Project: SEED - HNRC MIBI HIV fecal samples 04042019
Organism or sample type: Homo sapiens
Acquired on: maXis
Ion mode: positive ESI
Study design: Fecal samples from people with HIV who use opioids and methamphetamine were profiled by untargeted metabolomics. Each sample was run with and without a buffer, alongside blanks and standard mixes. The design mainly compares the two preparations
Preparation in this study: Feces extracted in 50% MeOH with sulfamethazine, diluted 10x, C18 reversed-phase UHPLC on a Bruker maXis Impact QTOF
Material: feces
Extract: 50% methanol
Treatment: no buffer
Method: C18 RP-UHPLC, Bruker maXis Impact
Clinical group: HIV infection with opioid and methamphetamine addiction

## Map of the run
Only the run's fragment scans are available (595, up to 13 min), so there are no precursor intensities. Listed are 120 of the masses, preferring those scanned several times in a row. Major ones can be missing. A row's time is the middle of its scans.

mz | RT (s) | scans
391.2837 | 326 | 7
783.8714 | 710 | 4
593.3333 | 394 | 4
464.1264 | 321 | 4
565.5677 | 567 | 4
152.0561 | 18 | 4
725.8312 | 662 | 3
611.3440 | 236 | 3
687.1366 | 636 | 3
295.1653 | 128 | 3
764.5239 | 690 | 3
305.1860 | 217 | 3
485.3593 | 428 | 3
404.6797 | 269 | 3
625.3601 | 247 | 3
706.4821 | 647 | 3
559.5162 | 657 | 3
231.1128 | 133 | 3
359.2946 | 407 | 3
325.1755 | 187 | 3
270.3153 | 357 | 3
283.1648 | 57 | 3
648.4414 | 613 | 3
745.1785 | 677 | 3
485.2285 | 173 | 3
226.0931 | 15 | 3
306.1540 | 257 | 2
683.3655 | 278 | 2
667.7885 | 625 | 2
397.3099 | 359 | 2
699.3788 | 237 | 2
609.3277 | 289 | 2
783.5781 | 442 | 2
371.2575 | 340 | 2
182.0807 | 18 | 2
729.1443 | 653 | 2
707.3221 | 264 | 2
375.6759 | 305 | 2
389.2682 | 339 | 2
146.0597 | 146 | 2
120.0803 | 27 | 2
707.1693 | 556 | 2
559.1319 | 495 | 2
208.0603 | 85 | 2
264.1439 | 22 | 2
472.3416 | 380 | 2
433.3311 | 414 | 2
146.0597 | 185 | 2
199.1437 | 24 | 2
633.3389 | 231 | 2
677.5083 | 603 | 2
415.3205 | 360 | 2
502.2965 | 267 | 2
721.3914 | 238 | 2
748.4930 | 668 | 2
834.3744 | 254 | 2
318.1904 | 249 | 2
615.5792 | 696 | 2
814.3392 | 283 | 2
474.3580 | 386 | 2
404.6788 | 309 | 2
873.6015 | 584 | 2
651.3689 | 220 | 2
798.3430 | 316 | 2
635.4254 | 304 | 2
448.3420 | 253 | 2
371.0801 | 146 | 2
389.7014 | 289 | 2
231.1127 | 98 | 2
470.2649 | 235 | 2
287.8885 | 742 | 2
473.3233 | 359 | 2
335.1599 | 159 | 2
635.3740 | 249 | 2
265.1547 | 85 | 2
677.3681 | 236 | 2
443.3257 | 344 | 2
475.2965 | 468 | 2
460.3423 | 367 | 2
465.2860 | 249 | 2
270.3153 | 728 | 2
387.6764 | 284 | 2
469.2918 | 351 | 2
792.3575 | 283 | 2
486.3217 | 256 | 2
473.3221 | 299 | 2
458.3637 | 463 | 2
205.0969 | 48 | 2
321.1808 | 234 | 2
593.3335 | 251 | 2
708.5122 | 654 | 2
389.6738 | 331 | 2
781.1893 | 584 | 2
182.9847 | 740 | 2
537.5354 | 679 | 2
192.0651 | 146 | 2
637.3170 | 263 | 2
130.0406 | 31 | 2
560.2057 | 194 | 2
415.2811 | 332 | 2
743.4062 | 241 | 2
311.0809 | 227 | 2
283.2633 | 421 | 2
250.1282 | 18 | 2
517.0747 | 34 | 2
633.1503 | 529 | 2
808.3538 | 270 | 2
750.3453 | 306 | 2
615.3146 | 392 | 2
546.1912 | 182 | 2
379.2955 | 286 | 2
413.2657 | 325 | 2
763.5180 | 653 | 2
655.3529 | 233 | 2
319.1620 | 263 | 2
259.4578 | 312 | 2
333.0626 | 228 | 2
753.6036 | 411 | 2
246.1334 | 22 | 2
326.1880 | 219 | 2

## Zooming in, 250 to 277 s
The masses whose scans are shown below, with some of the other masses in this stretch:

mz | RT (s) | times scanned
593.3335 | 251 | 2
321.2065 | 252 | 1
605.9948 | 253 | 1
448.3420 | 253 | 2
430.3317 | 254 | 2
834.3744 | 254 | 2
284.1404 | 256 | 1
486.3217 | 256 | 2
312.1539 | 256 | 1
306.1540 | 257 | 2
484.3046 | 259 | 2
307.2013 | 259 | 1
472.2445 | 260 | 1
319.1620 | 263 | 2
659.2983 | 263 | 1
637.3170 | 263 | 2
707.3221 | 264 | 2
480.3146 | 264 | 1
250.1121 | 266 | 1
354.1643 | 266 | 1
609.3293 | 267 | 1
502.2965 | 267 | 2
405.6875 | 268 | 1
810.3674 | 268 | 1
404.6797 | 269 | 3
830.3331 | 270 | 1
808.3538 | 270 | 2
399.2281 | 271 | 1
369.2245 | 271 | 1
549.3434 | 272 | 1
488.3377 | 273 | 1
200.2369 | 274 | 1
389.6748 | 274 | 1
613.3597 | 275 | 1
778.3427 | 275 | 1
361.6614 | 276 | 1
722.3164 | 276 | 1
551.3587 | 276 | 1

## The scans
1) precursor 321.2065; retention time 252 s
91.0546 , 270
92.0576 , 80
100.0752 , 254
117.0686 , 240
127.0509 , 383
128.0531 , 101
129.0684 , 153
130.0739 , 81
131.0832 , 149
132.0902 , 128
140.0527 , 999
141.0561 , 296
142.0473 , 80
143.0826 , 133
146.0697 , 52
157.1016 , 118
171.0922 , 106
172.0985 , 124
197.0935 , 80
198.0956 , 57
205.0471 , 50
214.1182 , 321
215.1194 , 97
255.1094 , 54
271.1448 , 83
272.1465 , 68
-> Best ion formula, uncertain: C19H29O4+. A better scan would help confirm this. Some main peaks are unassigned, so the spectrum may be mixed.

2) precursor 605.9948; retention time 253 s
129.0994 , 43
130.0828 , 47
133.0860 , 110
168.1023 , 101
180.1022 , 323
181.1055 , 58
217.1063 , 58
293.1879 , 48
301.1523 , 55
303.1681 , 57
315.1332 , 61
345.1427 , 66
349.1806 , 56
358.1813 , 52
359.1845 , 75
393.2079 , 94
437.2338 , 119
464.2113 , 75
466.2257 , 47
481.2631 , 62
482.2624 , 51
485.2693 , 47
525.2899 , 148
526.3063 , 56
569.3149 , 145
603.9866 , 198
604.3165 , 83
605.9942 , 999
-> Low-mass fragments fit 133.0860 C6H13O3+.

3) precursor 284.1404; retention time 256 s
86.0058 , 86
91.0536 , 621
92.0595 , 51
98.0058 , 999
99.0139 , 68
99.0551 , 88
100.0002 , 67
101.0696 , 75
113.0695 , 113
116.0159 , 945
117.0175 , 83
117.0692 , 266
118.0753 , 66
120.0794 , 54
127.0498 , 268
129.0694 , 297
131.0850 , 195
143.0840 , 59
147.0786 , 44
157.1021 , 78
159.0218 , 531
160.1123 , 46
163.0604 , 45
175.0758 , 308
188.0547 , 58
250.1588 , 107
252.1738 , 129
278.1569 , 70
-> Low-mass fragments fit 131.0850 C10H11+, 129.0694 C10H9+, 127.0498 C5H7N2O2+, 117.0692 C9H9+, 99.0551 C4H7N2O+, 91.0536 C7H7+.

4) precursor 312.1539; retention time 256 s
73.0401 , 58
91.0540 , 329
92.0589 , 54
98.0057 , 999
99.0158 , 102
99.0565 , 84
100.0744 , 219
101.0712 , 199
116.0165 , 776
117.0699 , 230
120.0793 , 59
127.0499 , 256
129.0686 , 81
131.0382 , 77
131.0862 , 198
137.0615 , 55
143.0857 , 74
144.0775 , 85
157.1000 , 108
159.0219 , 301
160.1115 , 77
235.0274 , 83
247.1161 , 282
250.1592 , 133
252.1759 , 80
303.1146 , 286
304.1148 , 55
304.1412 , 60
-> Low-mass fragments fit 160.1115 C11H14N+, 157.1000 C12H13+, 143.0857 C11H11+, 129.0686 C10H9+, 127.0499 C5H7N2O2+, 117.0699 C9H9+, 101.0712 C4H9N2O+, 91.0540 C7H7+, 73.0401 C2H5N2O+.

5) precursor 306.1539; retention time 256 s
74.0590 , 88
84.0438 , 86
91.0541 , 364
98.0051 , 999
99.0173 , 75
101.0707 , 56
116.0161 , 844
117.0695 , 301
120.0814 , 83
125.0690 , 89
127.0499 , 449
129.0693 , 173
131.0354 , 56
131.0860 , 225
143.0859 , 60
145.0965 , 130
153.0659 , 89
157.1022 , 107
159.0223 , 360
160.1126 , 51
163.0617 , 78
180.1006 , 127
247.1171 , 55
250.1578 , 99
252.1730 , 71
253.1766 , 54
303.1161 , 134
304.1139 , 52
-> Best ion formula, uncertain: C12H21N5NaO3+. This spectrum alone may not be enough to confirm it. Some main peaks are unassigned, so the spectrum may be mixed.

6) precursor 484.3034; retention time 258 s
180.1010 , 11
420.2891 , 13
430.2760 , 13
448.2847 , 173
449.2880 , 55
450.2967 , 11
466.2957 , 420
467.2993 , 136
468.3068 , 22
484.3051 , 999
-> C29H42NO5+; most likely C29H41NO5 as [M+H]+. No structure assigned. (p = 0.91).
Candidates for C29H41NO5 [M+H]+, with the chance of each: CC1CC(=O)C2CC(=O)C3C(C)(CC45OC(=O)CC3(C)C4(C)CCC34CC(C)CC(CN35)O4)C2C1 (in silico) (0.13) | C=C1CC2C(CC(=O)C3C2(C)CC24OC(=O)CC3(C)C2(C)CCC23CC(C)CC(CN24)O3)CC1O (0.06) | not listed (0.81)
Annotated peaks: 448.2847 = C29H38NO3+ (2 H2O lost) | 466.2957 = C29H40NO4+ (H2O lost) | 484.3051 = C29H42NO5+ (precursor)

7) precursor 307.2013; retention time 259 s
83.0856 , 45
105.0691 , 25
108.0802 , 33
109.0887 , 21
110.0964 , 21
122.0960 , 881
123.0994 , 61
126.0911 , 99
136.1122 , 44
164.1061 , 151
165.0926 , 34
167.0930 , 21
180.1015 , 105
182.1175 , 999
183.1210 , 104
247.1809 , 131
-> Best ion formula, uncertain: C17H27N2O3+. (p = 0.51).
Annotated peaks: 83.0856 = C6H11+ | 122.0960 = C8H12N+ (C9H15NO3 lost) | 126.0911 = C7H12NO+ (C10H15NO2 lost) | 136.1122 = C9H14N+ (C8H13NO3 lost) | 164.1061 = C10H14NO+ (C7H13NO2 lost) | 180.1015 = C10H14NO2+ (C7H13NO lost) | 182.1175 = C10H16NO2+ (C7H11NO lost)

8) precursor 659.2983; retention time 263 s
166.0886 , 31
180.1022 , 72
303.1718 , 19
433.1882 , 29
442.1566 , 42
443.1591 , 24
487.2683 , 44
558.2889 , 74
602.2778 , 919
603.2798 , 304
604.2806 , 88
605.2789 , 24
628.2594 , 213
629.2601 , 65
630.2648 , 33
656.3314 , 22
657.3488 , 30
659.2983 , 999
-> Likely CNC(=O)NC(CCN1CCOCC1)C(=O)NC(CCC(Cc1ccccc1)NC(=O)OCc1cncs1)Cc1ccccc1 (C33H44N6O5S, [M+Na]+). (p = 0.74). Likely class: Carboxylic acids and derivatives. Another ion of the same compound would help confirm this.
Annotated peaks: 180.1022 = C10H14NO2+ | 442.1566 = C26H24N3O2S+ | 659.2983 = C33H44N6NaO5S+ (precursor)

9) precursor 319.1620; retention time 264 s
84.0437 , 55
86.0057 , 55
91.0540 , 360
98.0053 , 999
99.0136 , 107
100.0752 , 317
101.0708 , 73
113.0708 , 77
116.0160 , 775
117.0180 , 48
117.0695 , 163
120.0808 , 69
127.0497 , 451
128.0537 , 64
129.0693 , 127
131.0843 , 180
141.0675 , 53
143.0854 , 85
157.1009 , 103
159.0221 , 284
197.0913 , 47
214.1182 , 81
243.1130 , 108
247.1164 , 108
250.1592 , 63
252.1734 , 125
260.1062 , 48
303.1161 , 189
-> Low-mass fragments fit 131.0843 C10H11+, 127.0497 C5H7N2O2+, 120.0808 C8H10N+, 117.0695 C9H9+, 113.0708 C5H9N2O+, 101.0708 C4H9N2O+, 100.0752 C5H10NO+, 91.0540 C7H7+, 84.0437 C4H6NO+.

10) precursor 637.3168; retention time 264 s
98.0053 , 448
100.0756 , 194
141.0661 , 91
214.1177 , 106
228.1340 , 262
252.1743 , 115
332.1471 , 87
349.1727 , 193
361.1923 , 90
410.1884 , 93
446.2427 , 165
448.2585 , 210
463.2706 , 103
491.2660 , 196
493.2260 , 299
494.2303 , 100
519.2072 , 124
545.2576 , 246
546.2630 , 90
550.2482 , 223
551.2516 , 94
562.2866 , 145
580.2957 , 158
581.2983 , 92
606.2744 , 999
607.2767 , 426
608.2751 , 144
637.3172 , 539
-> Comes out with scan 8, and together they fit one molecule, C33H44N6O5S, as [M+Na]+ there and [M+H]+ here. Likely CNC(=O)NC(CCN1CCOCC1)C(=O)NC(CCC(Cc1ccccc1)NC(=O)OCc1cncs1)Cc1ccccc1 (C33H44N6O5S, [M+H]+). (p = 0.79). Likely class: Carboxylic acids and derivatives.
Candidates for C33H44N6O5S [M+H]+, with the chance of each: CNC(=O)NC(CCN1CCOCC1)C(=O)NC(CCC(Cc1ccccc1)NC(=O)OCc1cncs1)Cc1ccccc1 (0.79) | not listed (0.21)
Annotated peaks: 98.0053 = C4H4NS+ (*Cc1cncs1) | 100.0756 = C5H10NO+ methylene-morpholinium | 141.0661 = C6H9N2O2+ | 214.1177 = C9H16N3O3+ | 228.1340 = C10H18N3O3+ (*C(=O)C(CCN1CCOCC1)NC(=O)NC) | 491.2660 = C25H39N4O4S+ (C8H6N2O lost) | 493.2260 = C27H33N4O3S+ (C6H12N2O2 lost) | 545.2576 = C31H37N4O3S+ (C2H8N2O2 lost) | 580.2957 = C31H42N5O4S+ (C2H3NO lost) | 606.2744 = C32H40N5O5S+ (CH5N lost) | 608.2751 = C31H40N6O5S+• | 637.3172 = C33H45N6O5S+ (precursor)

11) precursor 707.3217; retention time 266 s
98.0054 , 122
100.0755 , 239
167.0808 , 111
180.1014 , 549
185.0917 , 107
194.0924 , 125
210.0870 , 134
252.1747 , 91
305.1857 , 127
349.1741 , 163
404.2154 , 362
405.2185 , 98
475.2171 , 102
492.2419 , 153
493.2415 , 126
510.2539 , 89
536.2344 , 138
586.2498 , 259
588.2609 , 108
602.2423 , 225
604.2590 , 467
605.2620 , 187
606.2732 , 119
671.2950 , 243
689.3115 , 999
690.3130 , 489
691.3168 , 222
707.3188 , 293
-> Formula C40H46F3N2O4P ([M+H]+), rings plus double bonds: 18. No structure assigned.
Annotated peaks: 100.0755 = C5H10NO+ | 194.0924 = C7H17NO3P+ | 586.2498 = C35H38FNO4P+ (C5H9F2N lost) | 689.3115 = C40H45F3N2O3P+ (H2O lost) | 707.3188 = C40H47F3N2O4P+ (precursor)

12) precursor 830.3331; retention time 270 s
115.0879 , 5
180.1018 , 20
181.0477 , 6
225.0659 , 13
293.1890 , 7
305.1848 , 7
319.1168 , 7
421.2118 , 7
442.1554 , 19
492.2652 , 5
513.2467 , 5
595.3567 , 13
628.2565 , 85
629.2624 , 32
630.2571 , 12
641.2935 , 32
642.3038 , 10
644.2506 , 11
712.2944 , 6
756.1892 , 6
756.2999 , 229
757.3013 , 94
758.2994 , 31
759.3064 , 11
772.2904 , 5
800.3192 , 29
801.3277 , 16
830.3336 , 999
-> C40H53N7NaO7S2+; most likely C40H53N7O7S2 as [M+Na]+. No structure assigned. (p = 0.81). Likely class: Carboxylic acids and derivatives. Another ion of the same compound would help confirm this.
Annotated peaks: 756.2999 = C39H46N7O5S2+ | 800.3192 = C39H51N7NaO6S2+ (CH2O lost) | 830.3336 = C40H53N7NaO7S2+ (precursor)

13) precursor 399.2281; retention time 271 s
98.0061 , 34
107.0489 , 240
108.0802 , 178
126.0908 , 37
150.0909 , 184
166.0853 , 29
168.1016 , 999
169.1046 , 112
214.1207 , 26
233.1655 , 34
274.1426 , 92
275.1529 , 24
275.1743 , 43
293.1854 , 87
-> C23H31N2O4+; most likely C23H30N2O4 as [M+H]+. No structure assigned. (p = 0.84).
Annotated peaks: 107.0489 = C7H7O+ | 108.0802 = C7H10N+ | 150.0909 = C9H12NO+ | 168.1016 = C9H14NO2+ | 274.1426 = C16H20NO3+ (C7H11NO lost) | 275.1743 = C16H23N2O2+ (C7H8O2 lost) | 293.1854 = C16H25N2O3+ (C7H6O lost)

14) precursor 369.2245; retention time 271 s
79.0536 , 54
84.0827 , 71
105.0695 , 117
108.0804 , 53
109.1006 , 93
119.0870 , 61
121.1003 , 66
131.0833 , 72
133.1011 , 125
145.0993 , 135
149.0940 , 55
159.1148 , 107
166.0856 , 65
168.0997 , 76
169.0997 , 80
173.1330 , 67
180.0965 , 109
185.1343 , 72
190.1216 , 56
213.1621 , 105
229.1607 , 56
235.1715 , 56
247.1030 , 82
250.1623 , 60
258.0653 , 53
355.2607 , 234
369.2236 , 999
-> Low-mass fragments fit 169.0997 C13H13+, 133.1011 C10H13+, 121.1003 C9H13+, 109.1006 C8H13+, 108.0804 C7H10N+, 105.0695 C8H9+, 79.0536 C6H7+.

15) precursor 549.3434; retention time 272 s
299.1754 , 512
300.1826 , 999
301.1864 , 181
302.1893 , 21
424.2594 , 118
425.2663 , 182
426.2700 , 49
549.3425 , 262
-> C32H45N4O4+; most likely C32H44N4O4 as [M+H]+. No structure assigned. (p = 0.87). Likely class: Tetrapyrroles and derivatives. A better scan would help confirm this.
Annotated peaks: 299.1754 = C18H23N2O2+ | 300.1826 = C18H24N2O2+• | 425.2663 = C27H37O4+ (C5H8N4 lost) | 549.3425 = C32H45N4O4+ (precursor)

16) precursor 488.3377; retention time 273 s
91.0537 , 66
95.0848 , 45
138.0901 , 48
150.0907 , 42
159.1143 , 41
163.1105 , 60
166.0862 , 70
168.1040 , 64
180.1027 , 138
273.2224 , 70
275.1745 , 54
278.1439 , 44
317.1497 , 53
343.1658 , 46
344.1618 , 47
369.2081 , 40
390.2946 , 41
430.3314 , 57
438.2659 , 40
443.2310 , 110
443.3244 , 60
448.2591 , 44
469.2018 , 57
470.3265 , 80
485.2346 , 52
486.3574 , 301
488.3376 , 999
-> Best ion formula, uncertain: C29H46NO5+. A better scan would help confirm this.

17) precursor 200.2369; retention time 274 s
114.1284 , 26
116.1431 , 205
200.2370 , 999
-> Composition C13H30N+; not identified further. (p = 1.00). Likely class: Organonitrogen compounds.
Annotated peaks: 116.1431 = C7H18N+ (C6H12 lost) | 200.2370 = C13H30N+ (precursor)

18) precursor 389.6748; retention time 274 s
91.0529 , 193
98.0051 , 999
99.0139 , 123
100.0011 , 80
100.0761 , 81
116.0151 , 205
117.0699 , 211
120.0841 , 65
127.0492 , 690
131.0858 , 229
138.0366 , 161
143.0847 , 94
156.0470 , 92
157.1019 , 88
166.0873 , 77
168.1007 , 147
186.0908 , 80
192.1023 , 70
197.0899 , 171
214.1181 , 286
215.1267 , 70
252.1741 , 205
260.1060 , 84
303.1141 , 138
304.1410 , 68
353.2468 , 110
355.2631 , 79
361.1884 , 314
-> Low-mass fragments fit 143.0847 C11H11+, 131.0858 C10H11+, 127.0492 C5H7N2O2+, 117.0699 C9H9+, 100.0761 C5H10NO+.

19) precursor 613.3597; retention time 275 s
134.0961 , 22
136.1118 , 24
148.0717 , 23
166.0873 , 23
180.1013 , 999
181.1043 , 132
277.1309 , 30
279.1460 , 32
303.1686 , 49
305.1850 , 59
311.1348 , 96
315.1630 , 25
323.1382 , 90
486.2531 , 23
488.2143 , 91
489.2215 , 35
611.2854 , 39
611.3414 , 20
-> C33H49N4O7+; most likely C33H48N4O7 as [M+H]+. No structure assigned. (p = 0.85). Likely class: Tetrapyrroles and derivatives. A better scan would help confirm this.
Annotated peaks: 180.1013 = C10H14NO2+ | 303.1686 = C17H23N2O3+ | 305.1850 = C17H25N2O3+ | 311.1348 = C13H19N4O5+ | 323.1382 = C19H19N2O3+

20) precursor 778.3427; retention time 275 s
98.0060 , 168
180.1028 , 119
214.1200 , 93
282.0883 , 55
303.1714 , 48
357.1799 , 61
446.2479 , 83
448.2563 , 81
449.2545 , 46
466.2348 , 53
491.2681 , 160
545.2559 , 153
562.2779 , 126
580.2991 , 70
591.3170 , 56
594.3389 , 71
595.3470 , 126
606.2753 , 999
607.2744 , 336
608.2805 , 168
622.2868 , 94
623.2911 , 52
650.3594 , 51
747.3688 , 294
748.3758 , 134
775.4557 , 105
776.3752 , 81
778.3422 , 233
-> Best ion formula, uncertain: C39H52N7O6S2+. (p = 0.76). Likely class: Carboxylic acids and derivatives.
Annotated peaks: 98.0060 = C4H4NS+ | 778.3422 = C39H52N7O6S2+ (precursor)

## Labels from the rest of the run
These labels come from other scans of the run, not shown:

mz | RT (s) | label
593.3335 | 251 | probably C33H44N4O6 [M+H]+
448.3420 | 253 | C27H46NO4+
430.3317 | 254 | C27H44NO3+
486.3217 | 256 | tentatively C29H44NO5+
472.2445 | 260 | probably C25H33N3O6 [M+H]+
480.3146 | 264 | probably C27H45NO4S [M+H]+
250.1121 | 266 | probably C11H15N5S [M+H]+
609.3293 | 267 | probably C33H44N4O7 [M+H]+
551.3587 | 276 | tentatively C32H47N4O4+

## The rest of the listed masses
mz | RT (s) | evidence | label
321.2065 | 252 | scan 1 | tentatively C19H29O4+ (the spectrum may be mixed)
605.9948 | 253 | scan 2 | unknown
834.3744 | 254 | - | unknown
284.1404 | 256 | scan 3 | unknown
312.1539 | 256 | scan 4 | unknown
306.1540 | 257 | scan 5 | tentatively C12H21N5NaO3+ (the spectrum may be mixed)
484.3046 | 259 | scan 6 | probably C29H41NO5 [M+H]+
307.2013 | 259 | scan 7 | tentatively C17H27N2O3+
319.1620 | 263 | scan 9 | unknown
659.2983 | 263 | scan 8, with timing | probably [M+Na]+ of the molecule that gives 637.3170 (C33H44N6O5S)
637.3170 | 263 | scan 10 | likely CNC(=O)NC(CCN1CCOCC1)C(=O)NC(CCC(Cc1ccccc1)NC(=O)OCc1cncs1)Cc1ccccc1, C33H44N6O5S [M+H]+
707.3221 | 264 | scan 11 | probably C40H46F3N2O4P [M+H]+
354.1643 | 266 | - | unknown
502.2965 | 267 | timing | probably [M+Na]+ of the molecule that gives 480.3146 (C27H45NO4S)
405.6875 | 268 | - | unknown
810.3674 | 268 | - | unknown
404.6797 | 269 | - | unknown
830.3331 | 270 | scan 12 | probably C40H53N7O7S2 [M+Na]+
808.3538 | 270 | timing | probably [M+H]+ of the molecule that gives 830.3331 (C40H53N7O7S2)
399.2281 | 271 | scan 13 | probably C23H30N2O4 [M+H]+
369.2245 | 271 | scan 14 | unknown
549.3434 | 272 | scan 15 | probably C32H44N4O4 [M+H]+
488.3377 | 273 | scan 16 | tentatively C29H46NO5+
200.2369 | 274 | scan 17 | C13H30N+
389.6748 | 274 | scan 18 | unknown
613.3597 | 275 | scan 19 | probably C33H48N4O7 [M+H]+
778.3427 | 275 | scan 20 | tentatively C39H52N7O6S2+
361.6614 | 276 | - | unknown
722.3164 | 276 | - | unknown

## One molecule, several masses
- At 263 s, 2 masses probably come from one molecule, likely CNC(=O)NC(CCN1CCOCC1)C(=O)NC(CCC(Cc1ccccc1)NC(=O)OCc1cncs1)Cc1ccccc1 (C33H44N6O5S): 637.3170 [M+H]+ and 659.2983 [M+Na]+.
- At 264 s, 2 masses probably come from one molecule, C27H45NO4S: 480.3146 [M+H]+ and 502.2965 [M+Na]+.
- At 270 s, 2 masses probably come from one molecule, C40H53N7O7S2: 830.3331 [M+Na]+ and 808.3538 [M+H]+.